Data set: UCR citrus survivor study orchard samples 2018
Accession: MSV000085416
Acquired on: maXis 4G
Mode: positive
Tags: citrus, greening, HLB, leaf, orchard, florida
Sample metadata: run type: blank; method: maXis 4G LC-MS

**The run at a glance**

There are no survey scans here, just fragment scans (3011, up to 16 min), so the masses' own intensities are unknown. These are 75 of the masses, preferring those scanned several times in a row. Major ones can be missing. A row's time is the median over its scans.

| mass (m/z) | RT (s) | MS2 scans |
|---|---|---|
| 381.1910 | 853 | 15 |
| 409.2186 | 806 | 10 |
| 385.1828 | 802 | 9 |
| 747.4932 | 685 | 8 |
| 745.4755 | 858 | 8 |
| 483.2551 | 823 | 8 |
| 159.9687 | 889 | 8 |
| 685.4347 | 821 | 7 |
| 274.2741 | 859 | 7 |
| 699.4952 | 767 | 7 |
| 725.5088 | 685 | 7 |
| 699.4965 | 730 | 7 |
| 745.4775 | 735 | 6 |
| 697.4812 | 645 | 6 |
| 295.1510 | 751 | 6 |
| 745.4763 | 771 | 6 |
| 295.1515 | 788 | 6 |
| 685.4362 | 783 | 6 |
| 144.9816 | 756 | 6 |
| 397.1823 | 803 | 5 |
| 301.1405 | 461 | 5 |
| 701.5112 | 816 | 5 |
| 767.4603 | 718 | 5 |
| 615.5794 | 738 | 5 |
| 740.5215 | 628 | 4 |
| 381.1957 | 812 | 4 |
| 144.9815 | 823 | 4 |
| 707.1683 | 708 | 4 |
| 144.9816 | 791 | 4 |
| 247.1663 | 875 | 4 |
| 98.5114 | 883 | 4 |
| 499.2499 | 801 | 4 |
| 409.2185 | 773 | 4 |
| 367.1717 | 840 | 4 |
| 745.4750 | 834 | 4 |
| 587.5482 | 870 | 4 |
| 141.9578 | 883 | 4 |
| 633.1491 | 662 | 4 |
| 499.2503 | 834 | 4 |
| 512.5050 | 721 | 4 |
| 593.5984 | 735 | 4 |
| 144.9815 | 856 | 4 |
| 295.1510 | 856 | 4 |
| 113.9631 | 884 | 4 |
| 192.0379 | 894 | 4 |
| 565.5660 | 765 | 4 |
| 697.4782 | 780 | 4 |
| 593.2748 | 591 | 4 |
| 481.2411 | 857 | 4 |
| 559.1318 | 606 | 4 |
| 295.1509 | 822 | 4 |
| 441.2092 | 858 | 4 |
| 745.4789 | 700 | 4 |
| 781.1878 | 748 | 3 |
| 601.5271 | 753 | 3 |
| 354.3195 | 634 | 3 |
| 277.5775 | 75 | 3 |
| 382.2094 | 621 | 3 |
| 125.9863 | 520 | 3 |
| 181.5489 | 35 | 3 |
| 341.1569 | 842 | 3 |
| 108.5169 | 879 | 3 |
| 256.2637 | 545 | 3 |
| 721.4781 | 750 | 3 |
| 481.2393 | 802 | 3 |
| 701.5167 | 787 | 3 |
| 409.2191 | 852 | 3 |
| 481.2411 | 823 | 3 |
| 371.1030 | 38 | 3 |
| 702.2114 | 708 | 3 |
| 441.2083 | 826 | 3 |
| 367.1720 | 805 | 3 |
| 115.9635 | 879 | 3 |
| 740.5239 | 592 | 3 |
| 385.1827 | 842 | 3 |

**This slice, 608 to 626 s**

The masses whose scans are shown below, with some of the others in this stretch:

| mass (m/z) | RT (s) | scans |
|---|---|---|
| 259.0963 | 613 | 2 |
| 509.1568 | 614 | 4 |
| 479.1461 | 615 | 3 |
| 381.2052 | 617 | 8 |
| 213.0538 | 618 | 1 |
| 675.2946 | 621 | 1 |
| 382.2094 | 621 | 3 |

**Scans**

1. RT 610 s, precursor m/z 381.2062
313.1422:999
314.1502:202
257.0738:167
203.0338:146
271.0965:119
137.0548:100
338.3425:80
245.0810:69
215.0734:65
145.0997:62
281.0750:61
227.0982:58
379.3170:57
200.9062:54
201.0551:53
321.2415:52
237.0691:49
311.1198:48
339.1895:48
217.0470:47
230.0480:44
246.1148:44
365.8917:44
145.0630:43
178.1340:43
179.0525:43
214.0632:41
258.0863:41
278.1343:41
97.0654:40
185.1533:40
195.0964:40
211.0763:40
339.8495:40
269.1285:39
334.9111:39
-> Ion formula probably C24H29O4+. Confidence 0.59.
Ranked candidates for C24H28O4 [M+H]+: 19% Ponfolin, C=CC(C)(C)Oc1c2c(c(C(C)(C)C=C)c3oc(=O)ccc13)OC(C)(C)C=C2; 81% other
Fragment ions: 97.0654: C6H9O+; 185.1533: C11H21O2+ loss of C13H8O2; 201.0551: C12H9O3+ loss of C12H20O; 203.0338: C11H7O4+ loss of C13H22; 211.0763: C14H11O2+ loss of C10H18O2; 245.0810: C14H13O4+ loss of C10H16; 271.0965: C16H15O4+ loss of C8H14; 313.1422: C19H21O4+ loss of C5H8; 314.1502: C19H22O4+•

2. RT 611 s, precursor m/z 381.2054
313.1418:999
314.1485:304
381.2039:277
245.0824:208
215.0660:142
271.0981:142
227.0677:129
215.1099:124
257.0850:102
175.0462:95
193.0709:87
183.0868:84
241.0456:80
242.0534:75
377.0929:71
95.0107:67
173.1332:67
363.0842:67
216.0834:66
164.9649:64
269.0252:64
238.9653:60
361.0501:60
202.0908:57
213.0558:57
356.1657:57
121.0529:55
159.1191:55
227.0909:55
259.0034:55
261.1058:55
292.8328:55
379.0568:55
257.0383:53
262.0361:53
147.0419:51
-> Composition C24H29O4+; not identified further. This scan alone may not settle the call.

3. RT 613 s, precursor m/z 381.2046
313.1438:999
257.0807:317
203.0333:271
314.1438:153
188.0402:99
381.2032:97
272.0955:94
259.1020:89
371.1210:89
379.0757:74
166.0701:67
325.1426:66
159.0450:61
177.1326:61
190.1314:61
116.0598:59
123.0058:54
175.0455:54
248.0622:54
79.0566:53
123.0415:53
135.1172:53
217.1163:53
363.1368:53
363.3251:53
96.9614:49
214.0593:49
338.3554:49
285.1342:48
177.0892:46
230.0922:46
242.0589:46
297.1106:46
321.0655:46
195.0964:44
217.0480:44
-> Likely formula C24H28O4 ([M+H]+, ion C24H29O4+). This scan alone may not settle the call. Confidence 0.80.
Ranked candidates for C24H28O4 [M+H]+: 34% Ponfolin, C=CC(C)(C)Oc1c2c(c(C(C)(C)C=C)c3oc(=O)ccc13)OC(C)(C)C=C2; 4% Clausarin, C=CC(C)(C)c1cc2c(O)c3c(c(C(C)(C)C=C)c2oc1=O)OC(C)(C)C=C3; 62% other
Fragment ions: 135.1172: C10H15+; 203.0333: C11H7O4+ loss of C13H22; 257.0807: C15H13O4+ loss of C9H16; 297.1106: C18H17O4+ loss of C6H12; 313.1438: C19H21O4+ loss of C5H8; 325.1426: C20H21O4+ loss of C4H8; 381.2032: C24H29O4+ (precursor)

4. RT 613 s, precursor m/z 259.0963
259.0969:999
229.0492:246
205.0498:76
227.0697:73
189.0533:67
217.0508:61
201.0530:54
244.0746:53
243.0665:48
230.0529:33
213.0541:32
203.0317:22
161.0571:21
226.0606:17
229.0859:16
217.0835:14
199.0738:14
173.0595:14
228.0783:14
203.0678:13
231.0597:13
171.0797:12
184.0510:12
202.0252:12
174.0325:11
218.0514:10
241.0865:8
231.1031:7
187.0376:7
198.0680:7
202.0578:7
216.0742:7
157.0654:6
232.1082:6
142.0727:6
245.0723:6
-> Mass differences fit CH4O to 227.0697, C2H6O to 213.0541. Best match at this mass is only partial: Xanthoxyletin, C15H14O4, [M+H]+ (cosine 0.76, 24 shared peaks).

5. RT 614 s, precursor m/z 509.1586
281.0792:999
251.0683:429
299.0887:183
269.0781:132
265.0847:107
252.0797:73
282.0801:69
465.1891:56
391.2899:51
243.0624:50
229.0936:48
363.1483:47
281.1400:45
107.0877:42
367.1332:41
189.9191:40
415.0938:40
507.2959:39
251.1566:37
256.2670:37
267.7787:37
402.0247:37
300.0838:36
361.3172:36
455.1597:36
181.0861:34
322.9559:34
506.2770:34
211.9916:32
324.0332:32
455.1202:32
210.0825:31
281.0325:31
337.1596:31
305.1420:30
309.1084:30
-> Ranked ion formulas (unconfirmed): C23H29N2O9S+ 0.12.

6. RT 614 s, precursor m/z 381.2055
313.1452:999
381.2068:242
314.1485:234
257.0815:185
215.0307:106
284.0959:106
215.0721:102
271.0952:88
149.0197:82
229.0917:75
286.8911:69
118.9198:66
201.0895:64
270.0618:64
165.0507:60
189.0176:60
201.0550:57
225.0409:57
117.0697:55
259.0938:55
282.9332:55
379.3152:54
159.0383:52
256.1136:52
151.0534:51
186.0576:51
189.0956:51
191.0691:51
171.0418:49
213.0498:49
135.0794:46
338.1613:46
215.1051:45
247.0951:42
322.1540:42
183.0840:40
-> Ion formula probably C24H29O4+. This scan alone may not settle the call.

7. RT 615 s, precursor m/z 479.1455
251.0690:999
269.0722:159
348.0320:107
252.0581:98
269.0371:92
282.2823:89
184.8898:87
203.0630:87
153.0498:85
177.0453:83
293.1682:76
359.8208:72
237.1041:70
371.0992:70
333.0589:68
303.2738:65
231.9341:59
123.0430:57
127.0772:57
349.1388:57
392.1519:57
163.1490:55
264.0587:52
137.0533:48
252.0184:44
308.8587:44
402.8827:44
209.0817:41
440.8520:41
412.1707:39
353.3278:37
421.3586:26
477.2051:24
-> Ion formula probably C28H24NaO6+. This scan alone may not settle the call. Confidence 0.90.
Fragment ions: 123.0430: C7H7O2+; 209.0817: C11H13O4+

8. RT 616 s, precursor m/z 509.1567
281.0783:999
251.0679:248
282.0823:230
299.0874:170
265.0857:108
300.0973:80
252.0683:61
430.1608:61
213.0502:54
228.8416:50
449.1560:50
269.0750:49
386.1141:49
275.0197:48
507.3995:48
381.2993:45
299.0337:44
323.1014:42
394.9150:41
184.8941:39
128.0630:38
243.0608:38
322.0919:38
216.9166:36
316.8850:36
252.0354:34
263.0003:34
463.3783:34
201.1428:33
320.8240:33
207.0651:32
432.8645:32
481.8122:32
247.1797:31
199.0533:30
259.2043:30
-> Ranked ion formulas (unconfirmed): C27H29N2O4S2+ 0.12.

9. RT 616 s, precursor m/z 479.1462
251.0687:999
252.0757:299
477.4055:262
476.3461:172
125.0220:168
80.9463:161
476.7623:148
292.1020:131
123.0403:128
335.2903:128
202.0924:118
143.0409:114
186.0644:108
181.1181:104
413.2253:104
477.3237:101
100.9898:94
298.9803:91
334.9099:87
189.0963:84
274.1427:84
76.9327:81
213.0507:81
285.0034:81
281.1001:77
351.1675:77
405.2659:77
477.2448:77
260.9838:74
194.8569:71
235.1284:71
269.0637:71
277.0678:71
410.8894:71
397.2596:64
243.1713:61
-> Ion formula probably C28H24NaO6+.

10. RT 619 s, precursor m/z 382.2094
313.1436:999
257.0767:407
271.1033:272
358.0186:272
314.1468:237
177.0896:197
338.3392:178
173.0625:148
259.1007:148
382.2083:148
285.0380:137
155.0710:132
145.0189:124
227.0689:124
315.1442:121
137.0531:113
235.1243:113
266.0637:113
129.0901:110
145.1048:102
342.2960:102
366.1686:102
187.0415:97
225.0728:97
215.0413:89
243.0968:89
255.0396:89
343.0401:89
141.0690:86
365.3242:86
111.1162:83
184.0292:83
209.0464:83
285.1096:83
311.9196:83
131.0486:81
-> Ion formula probably C24H29O4+. The selected precursor is its M+1 isotope peak.

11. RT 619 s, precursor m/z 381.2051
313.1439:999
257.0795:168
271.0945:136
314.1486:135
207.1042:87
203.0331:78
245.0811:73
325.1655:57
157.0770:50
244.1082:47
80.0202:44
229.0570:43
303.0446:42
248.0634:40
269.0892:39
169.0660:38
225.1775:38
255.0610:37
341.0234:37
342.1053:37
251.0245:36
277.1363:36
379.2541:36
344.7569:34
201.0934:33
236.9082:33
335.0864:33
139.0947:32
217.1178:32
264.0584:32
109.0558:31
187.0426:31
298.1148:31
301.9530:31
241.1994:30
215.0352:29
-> Likely formula C24H28O4 ([M+H]+, ion C24H29O4+). This scan alone may not settle the call. Confidence 0.73.
Fragment ions: 203.0331: C11H7O4+ loss of C13H22; 245.0811: C14H13O4+ loss of C10H16; 257.0795: C15H13O4+ loss of C9H16; 313.1439: C19H21O4+ loss of C5H8

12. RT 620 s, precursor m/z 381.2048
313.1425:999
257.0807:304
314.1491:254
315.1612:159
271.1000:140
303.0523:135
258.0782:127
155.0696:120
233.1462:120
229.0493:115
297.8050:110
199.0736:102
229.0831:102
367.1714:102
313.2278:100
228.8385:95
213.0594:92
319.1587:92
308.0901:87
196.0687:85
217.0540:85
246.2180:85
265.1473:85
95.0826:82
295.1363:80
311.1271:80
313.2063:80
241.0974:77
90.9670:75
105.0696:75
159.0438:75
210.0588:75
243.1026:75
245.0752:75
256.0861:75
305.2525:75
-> Likely formula C24H28O4 ([M+H]+, ion C24H29O4+). This scan alone may not settle the call. Confidence 0.73.
Fragment ions: 105.0696: C8H9+; 155.0696: C8H11O3+; 159.0438: C10H7O2+; 229.0493: C13H9O4+ loss of C11H20; 243.1026: C15H15O3+ loss of C9H14O; 257.0807: C15H13O4+ loss of C9H16; 311.1271: C19H19O4+ loss of C5H10; 313.1425: C19H21O4+ loss of C5H8

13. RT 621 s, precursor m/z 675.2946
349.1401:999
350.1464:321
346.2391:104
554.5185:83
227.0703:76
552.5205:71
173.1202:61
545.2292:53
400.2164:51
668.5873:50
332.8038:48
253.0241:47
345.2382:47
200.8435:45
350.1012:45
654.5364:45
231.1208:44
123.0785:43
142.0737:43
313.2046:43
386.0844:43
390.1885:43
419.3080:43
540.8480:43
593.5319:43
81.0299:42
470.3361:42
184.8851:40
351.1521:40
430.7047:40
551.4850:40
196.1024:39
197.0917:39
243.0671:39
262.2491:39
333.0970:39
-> Likely formula C20H22O4 ([2M+Na]+, ion C40H44NaO8+). Another ion of the same compound would help confirm this. Confidence 0.90.
Fragment ions: 123.0785: C6H12NaO+; 227.0703: C14H11O3+; 231.1208: C9H20NaO5+; 345.2382: C20H34NaO3+; 349.1401: C20H22NaO4+

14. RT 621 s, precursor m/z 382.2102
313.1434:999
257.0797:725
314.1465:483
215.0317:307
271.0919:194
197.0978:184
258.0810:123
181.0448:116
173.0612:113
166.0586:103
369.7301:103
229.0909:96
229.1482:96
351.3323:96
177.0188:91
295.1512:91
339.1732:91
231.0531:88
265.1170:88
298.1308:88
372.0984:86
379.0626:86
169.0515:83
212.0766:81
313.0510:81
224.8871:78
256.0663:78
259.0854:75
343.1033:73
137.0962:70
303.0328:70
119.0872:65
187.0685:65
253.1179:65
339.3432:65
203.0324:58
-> Ion formula probably C24H29O4+. The selected precursor is its M+1 isotope peak.

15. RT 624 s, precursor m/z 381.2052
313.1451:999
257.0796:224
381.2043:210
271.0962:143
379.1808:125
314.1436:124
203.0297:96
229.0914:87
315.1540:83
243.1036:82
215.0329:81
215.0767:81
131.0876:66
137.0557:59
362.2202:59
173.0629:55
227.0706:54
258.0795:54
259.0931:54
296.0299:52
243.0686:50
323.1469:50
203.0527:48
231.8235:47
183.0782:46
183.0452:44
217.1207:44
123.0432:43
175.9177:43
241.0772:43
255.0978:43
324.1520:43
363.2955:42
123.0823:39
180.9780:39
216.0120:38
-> Ion formula probably C24H29O4+. This scan alone may not settle the call.

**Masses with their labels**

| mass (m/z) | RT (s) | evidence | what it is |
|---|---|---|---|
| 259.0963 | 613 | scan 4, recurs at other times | not assigned (perhaps background, or a peak's tail) |
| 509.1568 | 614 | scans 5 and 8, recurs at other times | not assigned (perhaps background, or a peak's tail) |
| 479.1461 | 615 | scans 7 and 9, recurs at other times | tentatively C28H24NaO6+ (perhaps background, or a peak's tail) |
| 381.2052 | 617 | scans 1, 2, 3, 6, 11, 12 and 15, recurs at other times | probably C24H28O4 [M+H]+ (perhaps background, or a peak's tail) |
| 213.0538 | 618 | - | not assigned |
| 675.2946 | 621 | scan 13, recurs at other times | probably C20H22O4 [2M+Na]+ (perhaps background, or a peak's tail) |
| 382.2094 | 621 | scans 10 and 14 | perhaps an isotope peak of C24H29O4+ |